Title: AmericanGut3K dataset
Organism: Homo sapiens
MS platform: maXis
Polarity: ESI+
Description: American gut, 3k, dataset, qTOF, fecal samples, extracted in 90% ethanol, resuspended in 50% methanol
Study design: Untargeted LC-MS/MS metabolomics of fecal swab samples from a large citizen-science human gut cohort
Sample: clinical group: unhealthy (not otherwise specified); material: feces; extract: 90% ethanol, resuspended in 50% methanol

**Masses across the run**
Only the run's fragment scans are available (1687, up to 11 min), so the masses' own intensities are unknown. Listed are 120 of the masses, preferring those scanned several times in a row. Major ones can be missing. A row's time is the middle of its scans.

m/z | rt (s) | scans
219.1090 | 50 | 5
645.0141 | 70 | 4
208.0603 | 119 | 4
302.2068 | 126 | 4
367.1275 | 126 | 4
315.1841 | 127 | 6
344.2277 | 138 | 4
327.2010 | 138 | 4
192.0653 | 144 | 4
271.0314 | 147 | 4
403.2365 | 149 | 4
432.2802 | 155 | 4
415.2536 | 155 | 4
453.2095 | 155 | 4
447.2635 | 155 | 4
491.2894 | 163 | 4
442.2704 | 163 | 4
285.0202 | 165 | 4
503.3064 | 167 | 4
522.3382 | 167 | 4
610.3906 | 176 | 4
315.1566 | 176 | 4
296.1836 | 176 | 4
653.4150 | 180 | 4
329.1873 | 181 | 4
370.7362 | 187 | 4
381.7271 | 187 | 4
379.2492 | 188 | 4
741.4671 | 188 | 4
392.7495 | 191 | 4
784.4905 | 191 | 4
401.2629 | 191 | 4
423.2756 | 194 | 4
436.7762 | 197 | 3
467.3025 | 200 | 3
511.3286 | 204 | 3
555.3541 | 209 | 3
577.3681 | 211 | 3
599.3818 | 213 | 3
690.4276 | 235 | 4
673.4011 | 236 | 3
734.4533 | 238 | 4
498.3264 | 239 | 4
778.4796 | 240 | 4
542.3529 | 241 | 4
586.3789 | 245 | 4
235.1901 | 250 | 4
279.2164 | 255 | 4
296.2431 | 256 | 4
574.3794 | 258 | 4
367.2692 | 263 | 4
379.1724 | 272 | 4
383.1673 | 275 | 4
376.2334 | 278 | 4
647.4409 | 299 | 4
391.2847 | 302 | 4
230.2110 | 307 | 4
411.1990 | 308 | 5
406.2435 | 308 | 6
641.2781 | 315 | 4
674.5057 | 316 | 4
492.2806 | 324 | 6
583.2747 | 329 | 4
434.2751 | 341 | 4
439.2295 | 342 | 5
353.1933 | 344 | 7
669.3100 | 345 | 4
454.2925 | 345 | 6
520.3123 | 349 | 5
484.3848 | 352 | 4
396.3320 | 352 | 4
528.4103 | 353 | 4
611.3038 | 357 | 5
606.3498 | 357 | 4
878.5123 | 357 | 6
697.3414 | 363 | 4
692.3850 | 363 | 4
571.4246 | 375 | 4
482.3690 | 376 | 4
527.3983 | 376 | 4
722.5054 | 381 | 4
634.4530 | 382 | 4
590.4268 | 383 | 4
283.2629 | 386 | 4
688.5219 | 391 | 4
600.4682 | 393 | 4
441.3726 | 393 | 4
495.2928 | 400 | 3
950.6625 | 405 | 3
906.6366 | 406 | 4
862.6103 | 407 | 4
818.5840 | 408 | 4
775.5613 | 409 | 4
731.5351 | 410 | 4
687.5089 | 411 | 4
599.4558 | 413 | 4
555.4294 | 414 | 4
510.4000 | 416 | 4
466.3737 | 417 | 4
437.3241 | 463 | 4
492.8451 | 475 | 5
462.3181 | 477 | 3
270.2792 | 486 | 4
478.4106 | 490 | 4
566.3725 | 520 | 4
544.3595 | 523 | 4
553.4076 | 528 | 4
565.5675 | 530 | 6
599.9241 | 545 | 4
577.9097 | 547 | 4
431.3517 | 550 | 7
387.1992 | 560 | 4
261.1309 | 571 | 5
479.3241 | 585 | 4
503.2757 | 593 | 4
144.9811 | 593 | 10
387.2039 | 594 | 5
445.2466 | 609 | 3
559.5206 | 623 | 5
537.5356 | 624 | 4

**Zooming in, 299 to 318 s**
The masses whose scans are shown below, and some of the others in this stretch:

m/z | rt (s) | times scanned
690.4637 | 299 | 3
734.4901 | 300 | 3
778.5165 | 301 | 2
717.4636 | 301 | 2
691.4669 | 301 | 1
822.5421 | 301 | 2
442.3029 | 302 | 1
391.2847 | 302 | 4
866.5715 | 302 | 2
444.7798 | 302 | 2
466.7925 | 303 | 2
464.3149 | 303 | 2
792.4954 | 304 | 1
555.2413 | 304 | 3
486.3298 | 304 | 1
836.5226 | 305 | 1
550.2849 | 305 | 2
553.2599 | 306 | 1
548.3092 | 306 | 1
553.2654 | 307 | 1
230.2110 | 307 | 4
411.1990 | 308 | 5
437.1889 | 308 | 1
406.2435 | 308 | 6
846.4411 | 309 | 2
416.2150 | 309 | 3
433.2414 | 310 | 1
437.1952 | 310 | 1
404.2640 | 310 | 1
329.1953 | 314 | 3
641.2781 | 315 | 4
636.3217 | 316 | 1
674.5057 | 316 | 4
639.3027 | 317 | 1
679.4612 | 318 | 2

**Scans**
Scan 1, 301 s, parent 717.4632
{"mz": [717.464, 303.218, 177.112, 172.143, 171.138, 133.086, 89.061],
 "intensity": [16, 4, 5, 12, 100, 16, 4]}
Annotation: [M+H]+ of C34H68O15, probably CCCCCCCC(=O)OCCOCCOCCOCCOCCOCCOCCOCCOCCOCCOCCOCCOCCO.
Peak formulas, by exact mass: 171.138 C10H19O2+; 717.464 C34H69O15+ precursor
Ranked candidates for C34H68O15 [M+H]+: CCCCCCCC(=O)OCCOCCOCCOCCOCCOCCOCCOCCOCCOCCOCCOCCOCCO, p=0.74; something else, p=0.26

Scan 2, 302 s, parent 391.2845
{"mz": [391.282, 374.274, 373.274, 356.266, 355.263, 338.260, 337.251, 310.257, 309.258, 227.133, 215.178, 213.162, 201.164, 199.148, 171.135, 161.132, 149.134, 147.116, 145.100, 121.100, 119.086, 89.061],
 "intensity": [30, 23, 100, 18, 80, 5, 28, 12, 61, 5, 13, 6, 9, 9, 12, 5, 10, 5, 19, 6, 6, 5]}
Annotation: Formula C24H38O4, ion [M+H]+. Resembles 12-Ketolithocholic acid (O=C(O)CCC(C)C1CCC2C3CCC4CC(O)CCC4(C)C3CC(=O)C12C) but not peak for peak; possibly an isomer. (Steroids and steroid derivatives).
Peak formulas, by exact mass: 145.100 C11H13+; 161.132 C12H17+; 199.148 C15H19+; 201.164 C15H21+; 213.162 C16H21+; 215.178 C16H23+; 309.258 C23H33+; 337.251 C24H33O+; 355.263 C24H35O2+; 373.274 C24H37O3+; 391.282 C24H39O4+ precursor

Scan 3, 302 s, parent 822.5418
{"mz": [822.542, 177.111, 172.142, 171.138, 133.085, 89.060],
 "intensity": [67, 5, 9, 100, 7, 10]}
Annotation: [M+NH4]+ of C38H76O17, probably CCCCCCCC(=O)OCCOCCOCCOCCOCCOCCOCCOCCOCCOCCOCCOCCOCCOCCOCCO.
Peak formulas, by exact mass: 89.060 C4H9O2+; 171.138 C10H19O2+; 822.542 C38H80NO17+ precursor
Ranked candidates for C38H76O17 [M+NH4]+: CCCCCCCC(=O)OCCOCCOCCOCCOCCOCCOCCOCCOCCOCCOCCOCCOCCOCCOCCO, p=0.73; CCCCC(CC)C(=O)OCCOCCOCCOCCOCCOCCOCCOCCOCCOCCOCCOCCOCCOCCOCCO, p=0.04; something else, p=0.23

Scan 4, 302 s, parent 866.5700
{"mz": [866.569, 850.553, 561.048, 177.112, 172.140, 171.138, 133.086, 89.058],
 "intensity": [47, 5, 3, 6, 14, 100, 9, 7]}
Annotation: [M+NH4]+ of C40H80O18, probably CCCCCCCC(=O)OCCOCCOCCOCCOCCOCCOCCOCCOCCOCCOCCOCCOCCOCCOCCOCCO. Likely class: Fatty Acyls.
Peak formulas, by exact mass: 171.138 C10H19O2+; 866.569 C40H84NO18+ precursor
Ranked candidates for C40H80O18 [M+NH4]+: CCCCCCCC(=O)OCCOCCOCCOCCOCCOCCOCCOCCOCCOCCOCCOCCOCCOCCOCCOCCO, p=0.70; something else, p=0.30

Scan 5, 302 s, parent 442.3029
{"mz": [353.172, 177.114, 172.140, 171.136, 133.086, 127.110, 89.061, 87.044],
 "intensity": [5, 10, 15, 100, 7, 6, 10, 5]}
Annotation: C20H44NO9+; most likely C20H40O9 as [M+NH4]+. No structure assigned.
Peak formulas, by exact mass: 87.044 C4H7O2+; 171.136 C10H19O2+

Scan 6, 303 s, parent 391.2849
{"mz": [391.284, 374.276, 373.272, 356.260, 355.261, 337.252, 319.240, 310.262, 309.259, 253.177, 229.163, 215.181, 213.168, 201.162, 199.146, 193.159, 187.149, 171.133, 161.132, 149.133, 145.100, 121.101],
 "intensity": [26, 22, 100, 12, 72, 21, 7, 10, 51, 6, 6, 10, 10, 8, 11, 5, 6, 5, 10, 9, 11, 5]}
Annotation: [M+H]+ of C24H38O4. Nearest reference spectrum 12-Ketolithocholic acid, CC(CCC(=O)O)C1CCC2C3CCC4CC(O)CCC4(C)C3CC(=O)C12C; the fit is partial, so an isomer is as likely.
Peak formulas, by exact mass: 149.133 C11H17+; 161.132 C12H17+; 199.146 C15H19+; 309.259 C23H33+; 319.240 C24H31+; 337.252 C24H33O+; 355.261 C24H35O2+; 373.272 C24H37O3+; 391.284 C24H39O4+ precursor

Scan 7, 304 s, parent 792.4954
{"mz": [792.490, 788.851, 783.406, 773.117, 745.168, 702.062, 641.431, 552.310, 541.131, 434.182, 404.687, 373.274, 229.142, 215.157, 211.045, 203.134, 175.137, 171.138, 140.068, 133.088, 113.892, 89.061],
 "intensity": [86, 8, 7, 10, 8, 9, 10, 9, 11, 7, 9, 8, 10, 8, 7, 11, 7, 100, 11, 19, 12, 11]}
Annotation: C36H74NO17+; most likely C36H70O17 as [M+NH4]+. No structure assigned. Likely class: Carboxylic acids and derivatives. A better scan would help confirm this.
Peak formulas, by exact mass: 171.138 C10H19O2+; 211.045 C6H11O8+; 229.142 C12H21O4+; 373.274 C24H37O3+; 434.182 C22H28NO8+; 792.490 C36H74NO17+ precursor

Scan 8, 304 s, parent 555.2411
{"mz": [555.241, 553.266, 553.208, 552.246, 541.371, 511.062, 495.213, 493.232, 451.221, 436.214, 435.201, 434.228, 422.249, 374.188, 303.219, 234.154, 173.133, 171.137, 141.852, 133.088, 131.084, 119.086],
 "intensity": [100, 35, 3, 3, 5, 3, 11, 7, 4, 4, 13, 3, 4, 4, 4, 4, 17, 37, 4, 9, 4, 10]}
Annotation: Best ion formula, uncertain: C25H40NaO12+. A better scan would help confirm this.
Peak formulas, by exact mass: 119.086 C9H11+; 171.137 C10H19O2+; 173.133 C13H17+; 555.241 C25H40NaO12+ precursor

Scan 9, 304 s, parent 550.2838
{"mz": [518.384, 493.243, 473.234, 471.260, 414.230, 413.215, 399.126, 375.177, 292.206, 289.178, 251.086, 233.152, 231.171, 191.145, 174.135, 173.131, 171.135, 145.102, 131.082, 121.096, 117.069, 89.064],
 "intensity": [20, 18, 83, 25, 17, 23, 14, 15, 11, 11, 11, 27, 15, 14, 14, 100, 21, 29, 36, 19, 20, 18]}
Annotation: Best ion formula, uncertain: C25H44NO12+. A better scan would help confirm this.
Peak formulas, by exact mass: 117.069 C9H9+; 173.131 C13H17+; 233.152 C15H21O2+; 251.086 C20H11+; 289.178 C18H25O3+; 292.206 C21H26N+; 413.215 C21H33O8+; 414.230 C17H36NO10+; 471.260 C24H39O9+; 473.234 C23H37O10+

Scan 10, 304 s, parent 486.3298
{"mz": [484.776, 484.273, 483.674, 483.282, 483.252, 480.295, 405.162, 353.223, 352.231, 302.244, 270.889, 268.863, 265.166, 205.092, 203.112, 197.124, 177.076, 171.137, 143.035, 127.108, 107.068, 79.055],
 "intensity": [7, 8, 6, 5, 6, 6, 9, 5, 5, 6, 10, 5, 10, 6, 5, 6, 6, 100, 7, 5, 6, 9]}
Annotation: Best ion formula, uncertain: C30H45O5+. What was isolated is the M+1 isotope of that ion.

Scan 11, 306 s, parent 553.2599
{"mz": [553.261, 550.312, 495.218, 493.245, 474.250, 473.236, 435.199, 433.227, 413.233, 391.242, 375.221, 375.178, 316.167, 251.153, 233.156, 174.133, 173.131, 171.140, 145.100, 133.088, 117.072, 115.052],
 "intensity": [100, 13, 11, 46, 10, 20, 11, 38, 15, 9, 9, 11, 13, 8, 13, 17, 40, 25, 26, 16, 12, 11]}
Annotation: Best ion formula, uncertain: C26H42NaO11+. A better scan would help confirm this.

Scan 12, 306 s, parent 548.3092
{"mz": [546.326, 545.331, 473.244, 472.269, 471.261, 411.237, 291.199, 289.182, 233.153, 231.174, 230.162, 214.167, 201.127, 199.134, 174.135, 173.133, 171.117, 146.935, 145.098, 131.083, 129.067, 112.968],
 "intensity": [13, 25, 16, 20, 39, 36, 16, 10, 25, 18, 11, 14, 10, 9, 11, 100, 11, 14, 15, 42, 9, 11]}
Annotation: Best ion formula, uncertain: C26H46NO11+. This ion alone may not settle the call.

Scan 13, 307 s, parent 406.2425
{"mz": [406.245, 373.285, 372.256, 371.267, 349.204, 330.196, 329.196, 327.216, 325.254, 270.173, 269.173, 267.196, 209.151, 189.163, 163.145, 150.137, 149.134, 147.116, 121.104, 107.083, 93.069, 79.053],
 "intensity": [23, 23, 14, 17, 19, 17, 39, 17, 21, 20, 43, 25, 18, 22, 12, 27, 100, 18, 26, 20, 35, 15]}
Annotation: Best ion formula, uncertain: C19H36NO8+. A better scan would help confirm this. Much of the strong signal is not assigned to this ion.

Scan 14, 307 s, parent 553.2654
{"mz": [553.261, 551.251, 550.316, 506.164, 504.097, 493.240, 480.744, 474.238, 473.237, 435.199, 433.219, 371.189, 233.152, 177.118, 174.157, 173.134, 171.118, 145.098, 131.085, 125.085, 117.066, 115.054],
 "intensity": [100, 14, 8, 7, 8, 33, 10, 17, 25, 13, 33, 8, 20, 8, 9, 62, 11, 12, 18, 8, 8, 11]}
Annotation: Best ion formula, uncertain: C26H42NaO11+. A better scan would help confirm this.

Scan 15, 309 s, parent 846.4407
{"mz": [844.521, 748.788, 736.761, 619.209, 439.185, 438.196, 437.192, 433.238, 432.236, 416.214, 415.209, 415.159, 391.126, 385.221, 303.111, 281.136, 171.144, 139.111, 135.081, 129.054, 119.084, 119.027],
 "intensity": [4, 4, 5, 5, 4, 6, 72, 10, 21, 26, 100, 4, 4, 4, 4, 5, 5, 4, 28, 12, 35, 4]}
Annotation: Best ion formula, uncertain: C48H64NO12+. This ion alone may not settle the call.
Peak formulas, by exact mass: 119.084 C9H11+; 129.054 C6H9O3+; 135.081 C9H11O+; 385.221 C20H33O7+; 415.159 C19H27O10+; 415.209 C24H31O6+; 432.236 C24H34NO6+

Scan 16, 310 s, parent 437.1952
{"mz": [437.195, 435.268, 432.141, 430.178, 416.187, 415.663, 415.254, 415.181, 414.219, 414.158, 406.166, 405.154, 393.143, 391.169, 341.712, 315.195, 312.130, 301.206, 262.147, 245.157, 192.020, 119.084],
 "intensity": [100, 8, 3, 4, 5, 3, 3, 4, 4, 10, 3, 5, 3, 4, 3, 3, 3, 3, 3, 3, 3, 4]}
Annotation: Best ion formula, uncertain: C24H30NaO6+. A better scan would help confirm this.

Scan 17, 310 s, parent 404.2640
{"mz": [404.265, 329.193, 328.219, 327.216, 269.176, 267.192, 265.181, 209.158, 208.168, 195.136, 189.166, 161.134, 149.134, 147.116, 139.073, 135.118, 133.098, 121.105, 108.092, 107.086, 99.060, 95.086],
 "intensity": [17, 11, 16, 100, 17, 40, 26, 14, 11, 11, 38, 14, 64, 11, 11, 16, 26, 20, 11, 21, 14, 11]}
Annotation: Best ion formula, uncertain: C20H38NO7+. A better scan would help confirm this.

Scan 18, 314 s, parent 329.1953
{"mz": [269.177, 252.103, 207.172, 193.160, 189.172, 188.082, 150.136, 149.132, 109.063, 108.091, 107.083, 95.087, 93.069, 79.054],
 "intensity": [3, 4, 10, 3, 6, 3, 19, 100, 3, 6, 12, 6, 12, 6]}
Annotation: C17H29O6+; most likely C17H28O6 as [M+H]+. No structure assigned. A better scan would help confirm this.
Peak formulas, by exact mass: 79.054 C6H7+; 93.069 C7H9+; 149.132 C11H17+

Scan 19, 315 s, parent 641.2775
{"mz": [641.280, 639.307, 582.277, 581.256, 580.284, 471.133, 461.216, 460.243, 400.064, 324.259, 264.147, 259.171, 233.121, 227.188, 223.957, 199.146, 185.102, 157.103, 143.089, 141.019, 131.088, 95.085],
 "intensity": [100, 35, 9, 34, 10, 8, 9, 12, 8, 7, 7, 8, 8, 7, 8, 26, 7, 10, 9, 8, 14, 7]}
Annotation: Neutral losses: C2H4O2 to 581.256. Small ions: 95.085 C7H11+. No formula scored well. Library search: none.

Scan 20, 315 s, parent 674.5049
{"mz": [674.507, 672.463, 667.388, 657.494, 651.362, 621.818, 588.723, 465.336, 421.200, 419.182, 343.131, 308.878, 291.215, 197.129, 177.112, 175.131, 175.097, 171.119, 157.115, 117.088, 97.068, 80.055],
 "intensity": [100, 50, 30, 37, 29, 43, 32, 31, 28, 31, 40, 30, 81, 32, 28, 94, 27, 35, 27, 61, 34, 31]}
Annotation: The ion is C33H72NO12+. A better scan would help confirm this. Much of the strong signal is not assigned to this ion.

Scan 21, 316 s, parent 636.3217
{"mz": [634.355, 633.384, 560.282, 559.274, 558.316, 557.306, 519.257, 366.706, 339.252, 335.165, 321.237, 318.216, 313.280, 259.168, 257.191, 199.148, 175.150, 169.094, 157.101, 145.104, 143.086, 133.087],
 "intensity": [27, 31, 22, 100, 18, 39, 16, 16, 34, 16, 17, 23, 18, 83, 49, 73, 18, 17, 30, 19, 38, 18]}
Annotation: Small ions: 157.101 C12H13+, 143.086 C11H11+. No formula scored well. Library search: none.

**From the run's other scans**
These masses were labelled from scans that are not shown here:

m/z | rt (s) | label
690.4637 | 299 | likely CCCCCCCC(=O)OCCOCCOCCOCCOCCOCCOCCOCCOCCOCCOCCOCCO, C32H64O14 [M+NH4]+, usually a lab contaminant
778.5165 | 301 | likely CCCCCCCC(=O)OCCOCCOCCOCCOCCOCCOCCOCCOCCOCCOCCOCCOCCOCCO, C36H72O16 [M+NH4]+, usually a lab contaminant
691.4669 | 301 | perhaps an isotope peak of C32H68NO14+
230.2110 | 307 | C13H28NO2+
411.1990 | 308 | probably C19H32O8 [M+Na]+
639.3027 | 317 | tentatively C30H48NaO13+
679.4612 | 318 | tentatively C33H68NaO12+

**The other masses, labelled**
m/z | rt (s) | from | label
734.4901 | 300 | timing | probably [M+NH4]+ of the molecule that gives 717.4636 (C34H68O15), usually a lab contaminant
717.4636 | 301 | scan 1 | likely CCCCCCCC(=O)OCCOCCOCCOCCOCCOCCOCCOCCOCCOCCOCCOCCOCCO, C34H68O15 [M+H]+, usually a lab contaminant
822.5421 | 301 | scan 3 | likely CCCCCCCC(=O)OCCOCCOCCOCCOCCOCCOCCOCCOCCOCCOCCOCCOCCOCCOCCO, C38H76O17 [M+NH4]+, usually a lab contaminant
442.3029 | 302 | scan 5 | probably C20H40O9 [M+NH4]+
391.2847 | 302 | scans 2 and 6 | tentatively 12-Ketolithocholic acid or an isomer, C24H38O4 [M+H]+
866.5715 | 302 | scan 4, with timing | likely CCCCCCCC(=O)OCCOCCOCCOCCOCCOCCOCCOCCOCCOCCOCCOCCOCCOCCOCCOCCO, C40H80O18 [M+NH4]+, usually a lab contaminant, though it may just be [2M+NH4]+ of the molecule that gives 442.3029 (C20H40O9)
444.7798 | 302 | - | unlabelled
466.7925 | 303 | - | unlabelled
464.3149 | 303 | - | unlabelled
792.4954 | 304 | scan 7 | probably C36H70O17 [M+NH4]+
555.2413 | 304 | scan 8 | tentatively C25H40NaO12+
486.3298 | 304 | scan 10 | perhaps an isotope peak of C30H45O5+
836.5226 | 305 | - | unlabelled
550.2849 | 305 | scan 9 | tentatively C25H44NO12+
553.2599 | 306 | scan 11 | tentatively C26H42NaO11+
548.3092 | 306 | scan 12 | tentatively C26H46NO11+
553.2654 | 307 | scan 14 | tentatively C26H42NaO11+
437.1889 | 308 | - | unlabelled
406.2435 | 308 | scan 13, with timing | probably [M+NH4]+ of the molecule that gives 411.1990 (C19H32O8)
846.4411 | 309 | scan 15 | tentatively C48H64NO12+
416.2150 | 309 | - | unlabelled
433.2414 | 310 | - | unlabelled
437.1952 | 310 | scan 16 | tentatively C24H30NaO6+
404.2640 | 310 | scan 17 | tentatively C20H38NO7+
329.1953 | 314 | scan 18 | probably C17H28O6 [M+H]+
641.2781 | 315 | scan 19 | unlabelled
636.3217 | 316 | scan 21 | unlabelled
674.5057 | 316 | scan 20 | probably C33H72NO12+ (the spectrum may be mixed)

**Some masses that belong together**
- At 301 s, 2 masses probably come from one molecule, likely CCCCCCCC(=O)OCCOCCOCCOCCOCCOCCOCCOCCOCCOCCOCCOCCOCCO (C34H68O15), usually a lab contaminant: 717.4636 [M+H]+ and 734.4901 [M+NH4]+.
- At 308 s, 2 masses probably come from one molecule, C19H32O8: 411.1990 [M+Na]+ and 406.2435 [M+NH4]+.